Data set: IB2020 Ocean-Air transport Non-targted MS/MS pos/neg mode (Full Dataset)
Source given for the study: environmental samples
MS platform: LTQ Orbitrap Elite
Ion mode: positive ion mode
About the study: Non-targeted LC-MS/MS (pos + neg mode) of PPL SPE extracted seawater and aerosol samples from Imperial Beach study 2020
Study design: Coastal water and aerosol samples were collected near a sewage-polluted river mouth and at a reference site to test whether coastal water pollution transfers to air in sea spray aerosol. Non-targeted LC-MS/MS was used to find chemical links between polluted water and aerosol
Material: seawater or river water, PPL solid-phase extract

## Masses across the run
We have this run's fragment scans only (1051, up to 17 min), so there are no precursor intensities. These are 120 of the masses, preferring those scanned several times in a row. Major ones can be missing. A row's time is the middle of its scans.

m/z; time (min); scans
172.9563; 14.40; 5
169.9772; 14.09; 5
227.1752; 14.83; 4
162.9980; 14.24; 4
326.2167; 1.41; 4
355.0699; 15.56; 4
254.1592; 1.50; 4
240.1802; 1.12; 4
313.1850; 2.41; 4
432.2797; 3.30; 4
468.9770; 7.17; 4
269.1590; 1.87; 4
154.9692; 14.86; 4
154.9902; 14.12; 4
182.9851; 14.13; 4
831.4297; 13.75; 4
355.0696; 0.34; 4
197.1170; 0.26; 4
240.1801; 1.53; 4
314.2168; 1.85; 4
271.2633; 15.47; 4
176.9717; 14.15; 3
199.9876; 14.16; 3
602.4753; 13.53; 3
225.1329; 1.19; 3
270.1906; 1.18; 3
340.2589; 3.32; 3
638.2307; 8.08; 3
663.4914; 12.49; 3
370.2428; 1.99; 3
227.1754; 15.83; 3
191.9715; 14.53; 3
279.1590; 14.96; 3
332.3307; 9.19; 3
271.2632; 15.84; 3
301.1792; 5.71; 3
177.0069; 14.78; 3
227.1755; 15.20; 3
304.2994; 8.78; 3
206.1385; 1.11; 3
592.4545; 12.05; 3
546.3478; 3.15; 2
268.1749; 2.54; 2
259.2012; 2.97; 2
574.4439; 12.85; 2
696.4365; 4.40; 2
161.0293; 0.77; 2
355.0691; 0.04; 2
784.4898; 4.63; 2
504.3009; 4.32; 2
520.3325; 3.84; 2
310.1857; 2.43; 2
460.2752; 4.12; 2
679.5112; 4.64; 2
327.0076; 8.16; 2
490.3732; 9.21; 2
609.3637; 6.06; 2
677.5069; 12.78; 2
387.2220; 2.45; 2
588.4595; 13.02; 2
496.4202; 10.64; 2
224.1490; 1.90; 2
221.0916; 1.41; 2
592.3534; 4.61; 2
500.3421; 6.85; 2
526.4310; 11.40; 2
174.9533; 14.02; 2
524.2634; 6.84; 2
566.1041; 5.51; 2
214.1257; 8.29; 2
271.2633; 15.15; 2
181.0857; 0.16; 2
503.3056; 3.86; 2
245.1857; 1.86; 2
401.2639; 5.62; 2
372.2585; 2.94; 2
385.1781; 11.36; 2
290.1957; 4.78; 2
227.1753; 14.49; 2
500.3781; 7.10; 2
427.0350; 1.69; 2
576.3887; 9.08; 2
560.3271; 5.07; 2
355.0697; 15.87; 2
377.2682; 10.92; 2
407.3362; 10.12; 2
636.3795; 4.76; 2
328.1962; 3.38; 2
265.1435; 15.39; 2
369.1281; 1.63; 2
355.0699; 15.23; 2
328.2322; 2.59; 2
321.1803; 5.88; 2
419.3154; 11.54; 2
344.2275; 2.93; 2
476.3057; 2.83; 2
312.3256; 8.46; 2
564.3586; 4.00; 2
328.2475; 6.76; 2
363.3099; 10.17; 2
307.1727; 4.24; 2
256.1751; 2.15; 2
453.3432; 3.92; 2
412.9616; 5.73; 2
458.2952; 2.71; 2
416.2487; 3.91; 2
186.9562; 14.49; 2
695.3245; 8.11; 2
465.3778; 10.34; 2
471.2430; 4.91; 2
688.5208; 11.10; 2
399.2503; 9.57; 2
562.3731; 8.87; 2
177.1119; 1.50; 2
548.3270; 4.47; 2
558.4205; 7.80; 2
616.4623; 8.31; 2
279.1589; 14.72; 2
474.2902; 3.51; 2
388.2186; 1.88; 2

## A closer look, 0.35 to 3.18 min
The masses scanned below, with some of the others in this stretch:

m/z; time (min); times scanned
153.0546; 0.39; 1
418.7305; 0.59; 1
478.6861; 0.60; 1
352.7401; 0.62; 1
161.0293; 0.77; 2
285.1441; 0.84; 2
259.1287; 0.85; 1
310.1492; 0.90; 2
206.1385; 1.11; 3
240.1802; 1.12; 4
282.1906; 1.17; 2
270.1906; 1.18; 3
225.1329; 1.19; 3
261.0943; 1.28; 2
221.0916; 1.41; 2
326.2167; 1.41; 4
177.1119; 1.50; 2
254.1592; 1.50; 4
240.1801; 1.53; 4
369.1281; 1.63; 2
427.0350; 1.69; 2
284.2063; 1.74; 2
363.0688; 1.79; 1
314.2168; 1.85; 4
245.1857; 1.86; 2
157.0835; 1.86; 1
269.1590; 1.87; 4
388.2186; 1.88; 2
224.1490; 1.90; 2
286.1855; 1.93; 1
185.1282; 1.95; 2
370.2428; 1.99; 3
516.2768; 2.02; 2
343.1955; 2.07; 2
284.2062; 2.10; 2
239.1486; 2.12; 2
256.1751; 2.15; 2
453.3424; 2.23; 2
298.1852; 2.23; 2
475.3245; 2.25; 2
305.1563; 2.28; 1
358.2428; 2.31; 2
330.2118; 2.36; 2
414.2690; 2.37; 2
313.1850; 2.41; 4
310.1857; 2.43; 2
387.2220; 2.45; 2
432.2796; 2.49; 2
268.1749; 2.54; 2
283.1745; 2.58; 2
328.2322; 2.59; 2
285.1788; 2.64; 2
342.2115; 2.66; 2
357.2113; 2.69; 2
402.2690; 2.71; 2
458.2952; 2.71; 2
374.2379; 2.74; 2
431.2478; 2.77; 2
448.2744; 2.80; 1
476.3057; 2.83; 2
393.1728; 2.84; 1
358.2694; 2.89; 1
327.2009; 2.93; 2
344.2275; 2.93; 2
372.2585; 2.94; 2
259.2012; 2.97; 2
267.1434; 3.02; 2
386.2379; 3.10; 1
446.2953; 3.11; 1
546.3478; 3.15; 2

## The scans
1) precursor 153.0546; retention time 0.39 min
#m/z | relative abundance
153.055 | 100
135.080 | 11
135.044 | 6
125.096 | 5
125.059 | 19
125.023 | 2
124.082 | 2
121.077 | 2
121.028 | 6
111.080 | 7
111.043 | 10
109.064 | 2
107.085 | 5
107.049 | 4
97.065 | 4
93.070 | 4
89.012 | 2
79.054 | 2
Ion C8H9O3+, likely [M+H]+ of C8H8O3; structure open.
Structure candidates for C8H8O3 [M+H]+, most likely first:
  Tetrahydrophthalic anhydride, O=C1OC(=O)C2CC=CCC12 31%
  2-(4-methyl-5-oxofuran-2-ylidene)propanal, CC1=CC(=C(C)C=O)OC1=O 10%
  3-methyl-5-(2-oxopropylidene)furan-2-one, CC(=O)C=C1C=C(C)C(=O)O1 9%
  none of these 50%
Peak formulas, by exact mass:
  153.055: precursor
  135.044: C8H7O2+
  125.059: C7H9O2+
  125.023: C6H5O3+
  121.028: C7H5O2+
  111.043: C6H7O2+
  109.064: C7H9O+
  107.049: C7H7O+
  97.065: C6H9O+
  79.054: C6H7+

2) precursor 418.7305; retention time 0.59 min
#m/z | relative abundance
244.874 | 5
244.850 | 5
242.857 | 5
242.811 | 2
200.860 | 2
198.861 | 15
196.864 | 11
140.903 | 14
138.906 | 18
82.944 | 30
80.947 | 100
Reads as inorganic or metal-containing ion.

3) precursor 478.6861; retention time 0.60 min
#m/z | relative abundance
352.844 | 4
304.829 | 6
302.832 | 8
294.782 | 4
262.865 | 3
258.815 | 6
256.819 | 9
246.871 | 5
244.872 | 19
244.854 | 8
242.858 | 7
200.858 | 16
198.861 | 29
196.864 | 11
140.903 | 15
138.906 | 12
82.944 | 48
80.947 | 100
Reads as inorganic or metal-containing ion.

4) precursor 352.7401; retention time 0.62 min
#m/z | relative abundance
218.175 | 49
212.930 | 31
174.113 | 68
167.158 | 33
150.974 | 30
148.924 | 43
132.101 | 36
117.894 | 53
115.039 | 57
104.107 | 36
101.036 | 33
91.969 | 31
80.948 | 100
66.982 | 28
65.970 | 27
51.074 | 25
Fragments with one fitting formula: 132.101 C6H14NO2+, 115.039 C5H7O3+.

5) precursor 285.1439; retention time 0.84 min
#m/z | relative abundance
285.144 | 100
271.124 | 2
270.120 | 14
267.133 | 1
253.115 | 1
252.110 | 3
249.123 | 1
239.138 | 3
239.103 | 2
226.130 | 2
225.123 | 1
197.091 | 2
Likely Palythene, CC=CNC1=C(OC)C(=NCC(=O)O)CC(O)(CO)C1 (C13H20N2O5, [M+H]+). Likely class: Carboxylic acids and derivatives.
Structure candidates for C13H20N2O5 [M+H]+, most likely first:
  Palythene, CC=CNC1=C(OC)C(=NCC(=O)O)CC(O)(CO)C1 74%
  none of these 26%
Peak formulas, by exact mass:
  285.144: precursor
  270.120: C12H18N2O5+•
  267.133: C13H19N2O4+
  252.110: C12H16N2O4+•
  249.123: C13H17N2O3+
  239.138: C12H19N2O3+
  226.130: C11H18N2O3+•
  225.123: C11H17N2O3+ (piece *N=C1CC(O)(CO)CC(NC=CC)=C1OC)
  197.091: C9H13N2O3+

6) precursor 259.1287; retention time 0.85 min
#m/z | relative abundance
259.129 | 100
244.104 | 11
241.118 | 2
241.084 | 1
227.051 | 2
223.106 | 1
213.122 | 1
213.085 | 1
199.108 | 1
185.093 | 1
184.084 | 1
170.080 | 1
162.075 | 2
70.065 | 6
Ion C11H19N2O5+, likely [M+H]+ of C11H18N2O5; structure open. This scan alone may not settle the call.
Structure candidates for C11H18N2O5 [M+H]+, most likely first:
  aplysiapalythine C, CN=C1CC(O)(CO)CC(NCC(=O)O)=C1OC 23%
  COC1=C(NC=C(O)CO)CC(O)(CO)CC1=N (in silico) 5%
  none of these 72%
Peak formulas, by exact mass:
  259.129: precursor
  244.104: C10H16N2O5+•
  223.106: C11H15N2O3+
  213.122: C10H17N2O3+
  170.080: C8H12NO3+
  162.075: C6H12NO4+
  70.065: C4H8N+

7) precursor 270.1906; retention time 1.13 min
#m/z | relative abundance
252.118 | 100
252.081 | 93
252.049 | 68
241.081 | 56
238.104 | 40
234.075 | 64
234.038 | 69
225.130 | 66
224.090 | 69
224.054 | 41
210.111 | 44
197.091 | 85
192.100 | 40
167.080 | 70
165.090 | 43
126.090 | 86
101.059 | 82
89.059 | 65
Unknown.

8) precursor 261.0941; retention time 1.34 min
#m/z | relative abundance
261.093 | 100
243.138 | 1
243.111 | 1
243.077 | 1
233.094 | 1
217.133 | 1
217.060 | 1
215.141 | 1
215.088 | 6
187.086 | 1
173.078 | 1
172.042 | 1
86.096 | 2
Precursor loses CH2O2 to 215.088. Fragments with one fitting formula: 86.096 C5H12N+.

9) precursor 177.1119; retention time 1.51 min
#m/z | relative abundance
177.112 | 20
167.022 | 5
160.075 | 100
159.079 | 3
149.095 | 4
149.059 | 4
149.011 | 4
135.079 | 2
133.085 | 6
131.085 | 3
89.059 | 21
Tentative composition C8H17O4+.

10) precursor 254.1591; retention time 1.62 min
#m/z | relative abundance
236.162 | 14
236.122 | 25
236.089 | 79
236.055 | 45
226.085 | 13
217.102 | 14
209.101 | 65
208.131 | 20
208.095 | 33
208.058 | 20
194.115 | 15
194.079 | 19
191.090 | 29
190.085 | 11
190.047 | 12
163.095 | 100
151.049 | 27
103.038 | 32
Composition C10H24NO6+; not identified further. This scan alone may not settle the call.

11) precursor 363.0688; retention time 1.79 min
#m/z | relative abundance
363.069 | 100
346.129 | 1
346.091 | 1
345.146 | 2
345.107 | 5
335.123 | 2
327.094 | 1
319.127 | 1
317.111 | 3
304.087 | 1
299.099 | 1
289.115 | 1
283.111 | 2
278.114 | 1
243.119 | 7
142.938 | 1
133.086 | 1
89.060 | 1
Precursor loses SO3 to 283.111. Fragments with one fitting formula: 133.086 C6H13O3+, 89.060 C4H9O2+.

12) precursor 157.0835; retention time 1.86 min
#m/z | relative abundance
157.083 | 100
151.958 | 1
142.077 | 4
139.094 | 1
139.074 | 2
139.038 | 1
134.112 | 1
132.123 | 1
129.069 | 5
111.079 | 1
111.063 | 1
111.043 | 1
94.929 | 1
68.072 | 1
Unknown.

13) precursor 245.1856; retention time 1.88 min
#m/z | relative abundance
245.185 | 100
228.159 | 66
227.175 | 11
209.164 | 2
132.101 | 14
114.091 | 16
Likely N-(6-aminohexanoyl)-6-aminohexanoic acid, NCCCCCC(=O)NCCCCCC(=O)O (C12H24N2O3, [M+H]+). Likely class: Fatty Acyls.
Structure candidates for C12H24N2O3 [M+H]+, most likely first:
  N-(6-aminohexanoyl)-6-aminohexanoic acid, NCCCCCC(=O)NCCCCCC(=O)O 74%
  none of these 26%
Peak formulas, by exact mass:
  245.185: precursor
  228.159: C12H22NO3+
  227.175: C12H23N2O2+
  132.101: C6H14NO2+ (piece *NCCCCCC(=O)O)
  114.091: C6H12NO+ (piece *C(=O)CCCCCN)

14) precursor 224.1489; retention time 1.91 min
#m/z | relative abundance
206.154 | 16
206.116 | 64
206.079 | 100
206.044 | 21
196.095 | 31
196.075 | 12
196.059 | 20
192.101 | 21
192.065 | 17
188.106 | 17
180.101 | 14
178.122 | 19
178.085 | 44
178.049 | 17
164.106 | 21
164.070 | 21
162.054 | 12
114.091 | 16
Unknown.

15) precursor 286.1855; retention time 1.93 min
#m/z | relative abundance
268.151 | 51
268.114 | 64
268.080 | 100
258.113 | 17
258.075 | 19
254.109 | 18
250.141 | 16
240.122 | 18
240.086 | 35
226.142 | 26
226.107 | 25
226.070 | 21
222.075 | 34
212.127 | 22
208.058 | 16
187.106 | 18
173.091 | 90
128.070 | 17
Composition C11H28NO7+; not identified further. This ion alone may not settle the call.

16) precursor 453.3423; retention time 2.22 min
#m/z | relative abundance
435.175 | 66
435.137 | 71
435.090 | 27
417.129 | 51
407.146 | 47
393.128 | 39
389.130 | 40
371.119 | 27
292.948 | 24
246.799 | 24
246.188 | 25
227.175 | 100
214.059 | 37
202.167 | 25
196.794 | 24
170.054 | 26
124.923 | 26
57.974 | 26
Tentative composition C24H45N4O4+. This scan alone may not settle the call.

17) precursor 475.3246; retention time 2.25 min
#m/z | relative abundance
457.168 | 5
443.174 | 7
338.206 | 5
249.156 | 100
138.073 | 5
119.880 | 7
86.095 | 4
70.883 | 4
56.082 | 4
Tentative composition C24H44N4NaO4+. This ion alone may not settle the call.
Peak formulas, by exact mass:
  338.206: C17H28N3O4+
  249.156: C12H22N2NaO2+
  86.095: C5H12N+

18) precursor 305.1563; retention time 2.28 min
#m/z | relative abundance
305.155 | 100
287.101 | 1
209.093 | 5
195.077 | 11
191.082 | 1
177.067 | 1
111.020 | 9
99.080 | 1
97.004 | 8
Composition C12H26NaO7+; not identified further. Likely class: Organooxygen compounds. This ion alone may not settle the call.
Peak formulas, by exact mass:
  305.155: precursor
  99.080: C6H11O+

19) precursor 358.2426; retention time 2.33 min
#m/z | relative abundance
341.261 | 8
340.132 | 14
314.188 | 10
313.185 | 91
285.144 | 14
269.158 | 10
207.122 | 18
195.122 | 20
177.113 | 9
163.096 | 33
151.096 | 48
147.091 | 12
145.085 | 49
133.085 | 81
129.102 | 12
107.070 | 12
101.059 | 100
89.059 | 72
Ion C15H36NO8+, likely [M+NH4]+ of C15H32O8; structure open.
Peak formulas, by exact mass:
  313.185: C13H29O8+
  269.158: C11H25O7+
  195.122: C8H19O5+
  163.096: C7H15O4+
  151.096: C6H15O4+
  145.085: C7H13O3+
  133.085: C6H13O3+
  107.070: C4H11O3+
  101.059: C5H9O2+
  89.059: C4H9O2+

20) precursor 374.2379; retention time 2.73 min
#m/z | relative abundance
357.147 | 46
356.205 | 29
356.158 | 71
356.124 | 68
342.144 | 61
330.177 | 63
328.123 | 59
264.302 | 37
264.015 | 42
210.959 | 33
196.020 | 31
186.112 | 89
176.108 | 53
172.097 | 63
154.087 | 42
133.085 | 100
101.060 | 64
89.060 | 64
Composition C15H36NO9+; not identified further. This scan alone may not settle the call.

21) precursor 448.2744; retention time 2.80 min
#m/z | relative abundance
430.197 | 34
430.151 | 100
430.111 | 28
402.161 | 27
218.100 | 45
Composition C18H42NO11+; not identified further. This scan alone may not settle the call.

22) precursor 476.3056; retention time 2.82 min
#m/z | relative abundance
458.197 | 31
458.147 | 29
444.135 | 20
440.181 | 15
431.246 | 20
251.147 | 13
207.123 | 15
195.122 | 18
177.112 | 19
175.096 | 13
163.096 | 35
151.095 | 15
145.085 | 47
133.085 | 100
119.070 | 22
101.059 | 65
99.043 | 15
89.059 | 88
Likely decaethylene glycol, OCCOCCOCCOCCOCCOCCOCCOCCOCCOCCO (C20H42O11, [M+NH4]+). Likely class: Organooxygen compounds.
Structure candidates for C20H42O11 [M+NH4]+, most likely first:
  decaethylene glycol, OCCOCCOCCOCCOCCOCCOCCOCCOCCOCCO 83%
  none of these 17%
Peak formulas, by exact mass:
  431.246: C18H39O11+
  251.147: C11H23O6+ (piece *COCCOCCOCCOCCOCCO)
  207.123: C12H17NO2+•
  195.122: C8H19O5+ (piece *OCCOCCOCCOCCO)
  177.112: C8H17O4+ (piece *CCOCCOCCOCCO)
  175.096: C8H15O4+
  163.096: C7H15O4+ (piece *COCCOCCOCCO)
  151.095: C6H15O4+ (piece *OCCOCCOCCO)
  145.085: C7H13O3+
  133.085: C6H13O3+ (piece *CCOCCOCCO)
  119.070: C5H11O3+ (piece *COCCOCCO)
  101.059: C5H9O2+
  99.043: C5H7O2+
  89.059: C4H9O2+ (piece *CCOCCO)

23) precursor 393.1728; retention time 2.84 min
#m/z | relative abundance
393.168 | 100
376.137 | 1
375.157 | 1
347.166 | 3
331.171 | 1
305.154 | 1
Candidate ion formulas, none certain: C21H29O5S+ 0.62. If right, neutral C21H28O5S, [M+H]+. If C21H29O5S+: fragment formulas: 347.166 C20H27O3S+, 331.171 C20H27O2S+, 305.154 C18H25O2S+. Precursor loses CH2O2 to 347.166.

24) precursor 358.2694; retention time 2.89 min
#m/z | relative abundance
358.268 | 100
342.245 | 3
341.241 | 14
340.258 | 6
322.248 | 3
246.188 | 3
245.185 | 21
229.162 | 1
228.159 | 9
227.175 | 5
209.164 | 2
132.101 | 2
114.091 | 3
Likely 6-[6-(6-aminohexanoylamino)hexanoylamino]hexanoic acid, NCCCCCC(=O)NCCCCCC(=O)NCCCCCC(=O)O (C18H35N3O4, [M+H]+).
Structure candidates for C18H35N3O4 [M+H]+, most likely first:
  6-[6-(6-aminohexanoylamino)hexanoylamino]hexanoic acid, NCCCCCC(=O)NCCCCCC(=O)NCCCCCC(=O)O 78%
  none of these 22%
Peak formulas, by exact mass:
  358.268: precursor
  341.241: C18H33N2O4+
  340.258: C18H34N3O3+
  322.248: C18H32N3O2+
  245.185: C12H25N2O3+ (piece *NCCCCCC(=O)NCCCCCC(=O)O)
  228.159: C12H22NO3+ (piece *CCCCCC(=O)NCCCCCC(=O)O)
  227.175: C12H23N2O2+ (piece *C(=O)CCCCCNC(=O)CCCCCN)
  209.164: C12H21N2O+
  132.101: C6H14NO2+ (piece *NCCCCCC(=O)O)
  114.091: C6H12NO+ (piece *C(=O)CCCCCN)

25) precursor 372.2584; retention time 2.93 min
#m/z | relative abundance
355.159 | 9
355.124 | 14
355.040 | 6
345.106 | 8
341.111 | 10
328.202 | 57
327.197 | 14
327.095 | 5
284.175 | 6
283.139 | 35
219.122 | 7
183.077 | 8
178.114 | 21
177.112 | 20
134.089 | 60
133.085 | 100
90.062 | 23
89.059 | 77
Tentatively CCOCCOCCOCCOCCOCCOCCOCCO (C16H34O8, [M+NH4]+). Much of the strong signal is not assigned to this ion.

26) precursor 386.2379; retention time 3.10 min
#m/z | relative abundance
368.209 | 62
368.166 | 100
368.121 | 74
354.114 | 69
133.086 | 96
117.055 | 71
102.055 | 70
Composition C16H36NO9+; not identified further. This scan alone may not settle the call.

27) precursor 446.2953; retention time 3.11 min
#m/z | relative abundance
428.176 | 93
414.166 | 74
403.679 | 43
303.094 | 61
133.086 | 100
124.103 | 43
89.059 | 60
Composition C19H44NO10+; not identified further. This scan alone may not settle the call.

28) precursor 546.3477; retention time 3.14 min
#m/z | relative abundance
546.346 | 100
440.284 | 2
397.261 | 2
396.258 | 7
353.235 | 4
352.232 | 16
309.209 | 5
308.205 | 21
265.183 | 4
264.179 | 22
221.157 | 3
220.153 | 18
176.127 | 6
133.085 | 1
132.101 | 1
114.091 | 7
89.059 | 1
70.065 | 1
Ion C24H52NO12+, likely [M+H]+ of C24H51NO12; structure open.
Structure candidates for C24H51NO12 [M+H]+, most likely first:
  OCCOCCOCCOCCOCCOCCNCCOCCOCCOCCOCCOCCO 10%
  OCCOCCOCCOCCNCCOCCOCCOCCOCCOCCOCCOCCO 8%
  OCCOCCOCCOCCOCCNCCOCCOCCOCCOCCOCCOCCO 5%
  none of these 77%
Peak formulas, by exact mass:
  546.346: precursor
  440.284: C20H42NO9+
  396.258: C18H38NO8+
  352.232: C16H34NO7+
  308.205: C14H30NO6+
  264.179: C12H26NO5+
  220.153: C10H22NO4+
  176.127: C8H18NO3+
  132.101: C6H14NO2+
  114.091: C6H12NO+
  89.059: C4H9O2+
  70.065: C4H8N+

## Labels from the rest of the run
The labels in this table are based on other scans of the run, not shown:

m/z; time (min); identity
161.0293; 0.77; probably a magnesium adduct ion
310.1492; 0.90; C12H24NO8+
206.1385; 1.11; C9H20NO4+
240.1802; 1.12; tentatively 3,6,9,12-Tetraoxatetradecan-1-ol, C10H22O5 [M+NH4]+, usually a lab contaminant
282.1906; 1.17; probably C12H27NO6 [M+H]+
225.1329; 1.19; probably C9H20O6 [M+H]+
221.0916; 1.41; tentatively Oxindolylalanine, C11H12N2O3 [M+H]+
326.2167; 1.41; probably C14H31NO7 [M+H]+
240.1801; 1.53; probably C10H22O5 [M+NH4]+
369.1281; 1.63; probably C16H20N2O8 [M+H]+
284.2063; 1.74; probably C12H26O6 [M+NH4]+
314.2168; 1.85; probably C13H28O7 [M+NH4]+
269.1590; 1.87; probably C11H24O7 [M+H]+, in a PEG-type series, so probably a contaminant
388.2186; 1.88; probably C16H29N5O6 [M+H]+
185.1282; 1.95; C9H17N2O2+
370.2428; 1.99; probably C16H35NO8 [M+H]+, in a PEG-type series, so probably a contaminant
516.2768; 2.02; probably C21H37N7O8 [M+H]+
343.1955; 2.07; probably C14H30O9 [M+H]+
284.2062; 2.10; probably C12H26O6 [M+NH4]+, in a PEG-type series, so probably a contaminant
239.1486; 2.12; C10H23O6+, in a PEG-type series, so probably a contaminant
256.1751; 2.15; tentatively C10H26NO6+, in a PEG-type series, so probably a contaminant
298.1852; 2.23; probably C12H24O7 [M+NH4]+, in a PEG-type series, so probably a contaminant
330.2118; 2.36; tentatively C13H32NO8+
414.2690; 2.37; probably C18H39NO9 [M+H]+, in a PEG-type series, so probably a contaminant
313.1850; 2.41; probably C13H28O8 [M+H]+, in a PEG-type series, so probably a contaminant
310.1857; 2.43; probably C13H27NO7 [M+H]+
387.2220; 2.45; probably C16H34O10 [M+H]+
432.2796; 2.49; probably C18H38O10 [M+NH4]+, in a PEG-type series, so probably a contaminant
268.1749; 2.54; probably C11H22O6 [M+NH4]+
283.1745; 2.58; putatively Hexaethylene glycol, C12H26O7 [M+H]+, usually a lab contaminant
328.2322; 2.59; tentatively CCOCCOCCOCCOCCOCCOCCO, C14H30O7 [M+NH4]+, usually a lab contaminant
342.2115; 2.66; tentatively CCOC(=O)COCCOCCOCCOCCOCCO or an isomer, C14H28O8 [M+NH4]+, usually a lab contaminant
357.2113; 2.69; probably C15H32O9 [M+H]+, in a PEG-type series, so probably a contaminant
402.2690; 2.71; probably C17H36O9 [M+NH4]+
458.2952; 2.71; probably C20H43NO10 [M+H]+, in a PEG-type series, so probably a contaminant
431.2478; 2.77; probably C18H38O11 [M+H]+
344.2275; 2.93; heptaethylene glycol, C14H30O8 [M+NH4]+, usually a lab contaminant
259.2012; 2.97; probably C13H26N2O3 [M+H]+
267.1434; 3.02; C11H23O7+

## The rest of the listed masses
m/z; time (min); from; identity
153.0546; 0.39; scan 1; probably C8H8O3 [M+H]+
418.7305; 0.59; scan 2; probably an inorganic or metal-containing ion
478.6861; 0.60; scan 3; probably an inorganic or metal-containing ion
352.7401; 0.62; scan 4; unassigned
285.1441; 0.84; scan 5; likely Palythene, C13H20N2O5 [M+H]+
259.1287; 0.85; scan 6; probably C11H18N2O5 [M+H]+
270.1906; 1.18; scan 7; unassigned
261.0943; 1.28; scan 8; unassigned
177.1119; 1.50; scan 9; tentatively C8H17O4+
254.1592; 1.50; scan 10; probably C10H24NO6+
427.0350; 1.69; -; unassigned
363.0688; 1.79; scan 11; unassigned
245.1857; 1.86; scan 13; likely N-(6-aminohexanoyl)-6-aminohexanoic acid, C12H24N2O3 [M+H]+, usually a lab contaminant
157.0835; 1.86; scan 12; unassigned
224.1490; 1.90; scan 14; unassigned
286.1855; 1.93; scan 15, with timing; probably [M+NH4]+ of the molecule that gives 269.1590 (C11H24O7), in a PEG-type series, so probably a contaminant
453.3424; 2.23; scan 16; tentatively C24H45N4O4+
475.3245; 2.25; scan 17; tentatively C24H44N4NaO4+
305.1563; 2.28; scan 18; probably C12H26NaO7+
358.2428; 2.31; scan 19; probably C15H32O8 [M+NH4]+
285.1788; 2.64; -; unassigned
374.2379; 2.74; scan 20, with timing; probably [M+NH4]+ of the molecule that gives 357.2113 (C15H32O9), in a PEG-type series, so probably a contaminant
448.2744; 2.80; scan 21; probably C18H42NO11+
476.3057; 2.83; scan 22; likely decaethylene glycol, C20H42O11 [M+NH4]+, usually a lab contaminant
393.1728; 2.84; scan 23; unassigned
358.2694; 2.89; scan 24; likely 6-[6-(6-aminohexanoylamino)hexanoylamino]hexanoic acid, C18H35N3O4 [M+H]+, usually a lab contaminant
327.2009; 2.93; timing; probably [M+H]+ of the molecule that gives 344.2275 (heptaethylene glycol), usually a lab contaminant
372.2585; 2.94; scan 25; tentatively CCOCCOCCOCCOCCOCCOCCOCCO, C16H34O8 [M+NH4]+ (the spectrum may be mixed), usually a lab contaminant
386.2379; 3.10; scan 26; probably C16H36NO9+, in a PEG-type series, so probably a contaminant
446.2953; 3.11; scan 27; probably C19H44NO10+
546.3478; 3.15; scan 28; probably C24H51NO12 [M+H]+, in a PEG-type series, so probably a contaminant

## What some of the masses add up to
- At 1.87 min, 2 masses probably come from one molecule, C11H24O7, in a PEG-type series, so probably a contaminant: 269.1590 [M+H]+ and 286.1855 [M+NH4]+.
- At 2.69 min, 2 masses probably come from one molecule, C15H32O9, in a PEG-type series, so probably a contaminant: 357.2113 [M+H]+ and 374.2379 [M+NH4]+.
- At 2.93 min, 2 masses probably come from one molecule, heptaethylene glycol (C14H30O8), usually a lab contaminant: 344.2275 [M+NH4]+ and 327.2009 [M+H]+.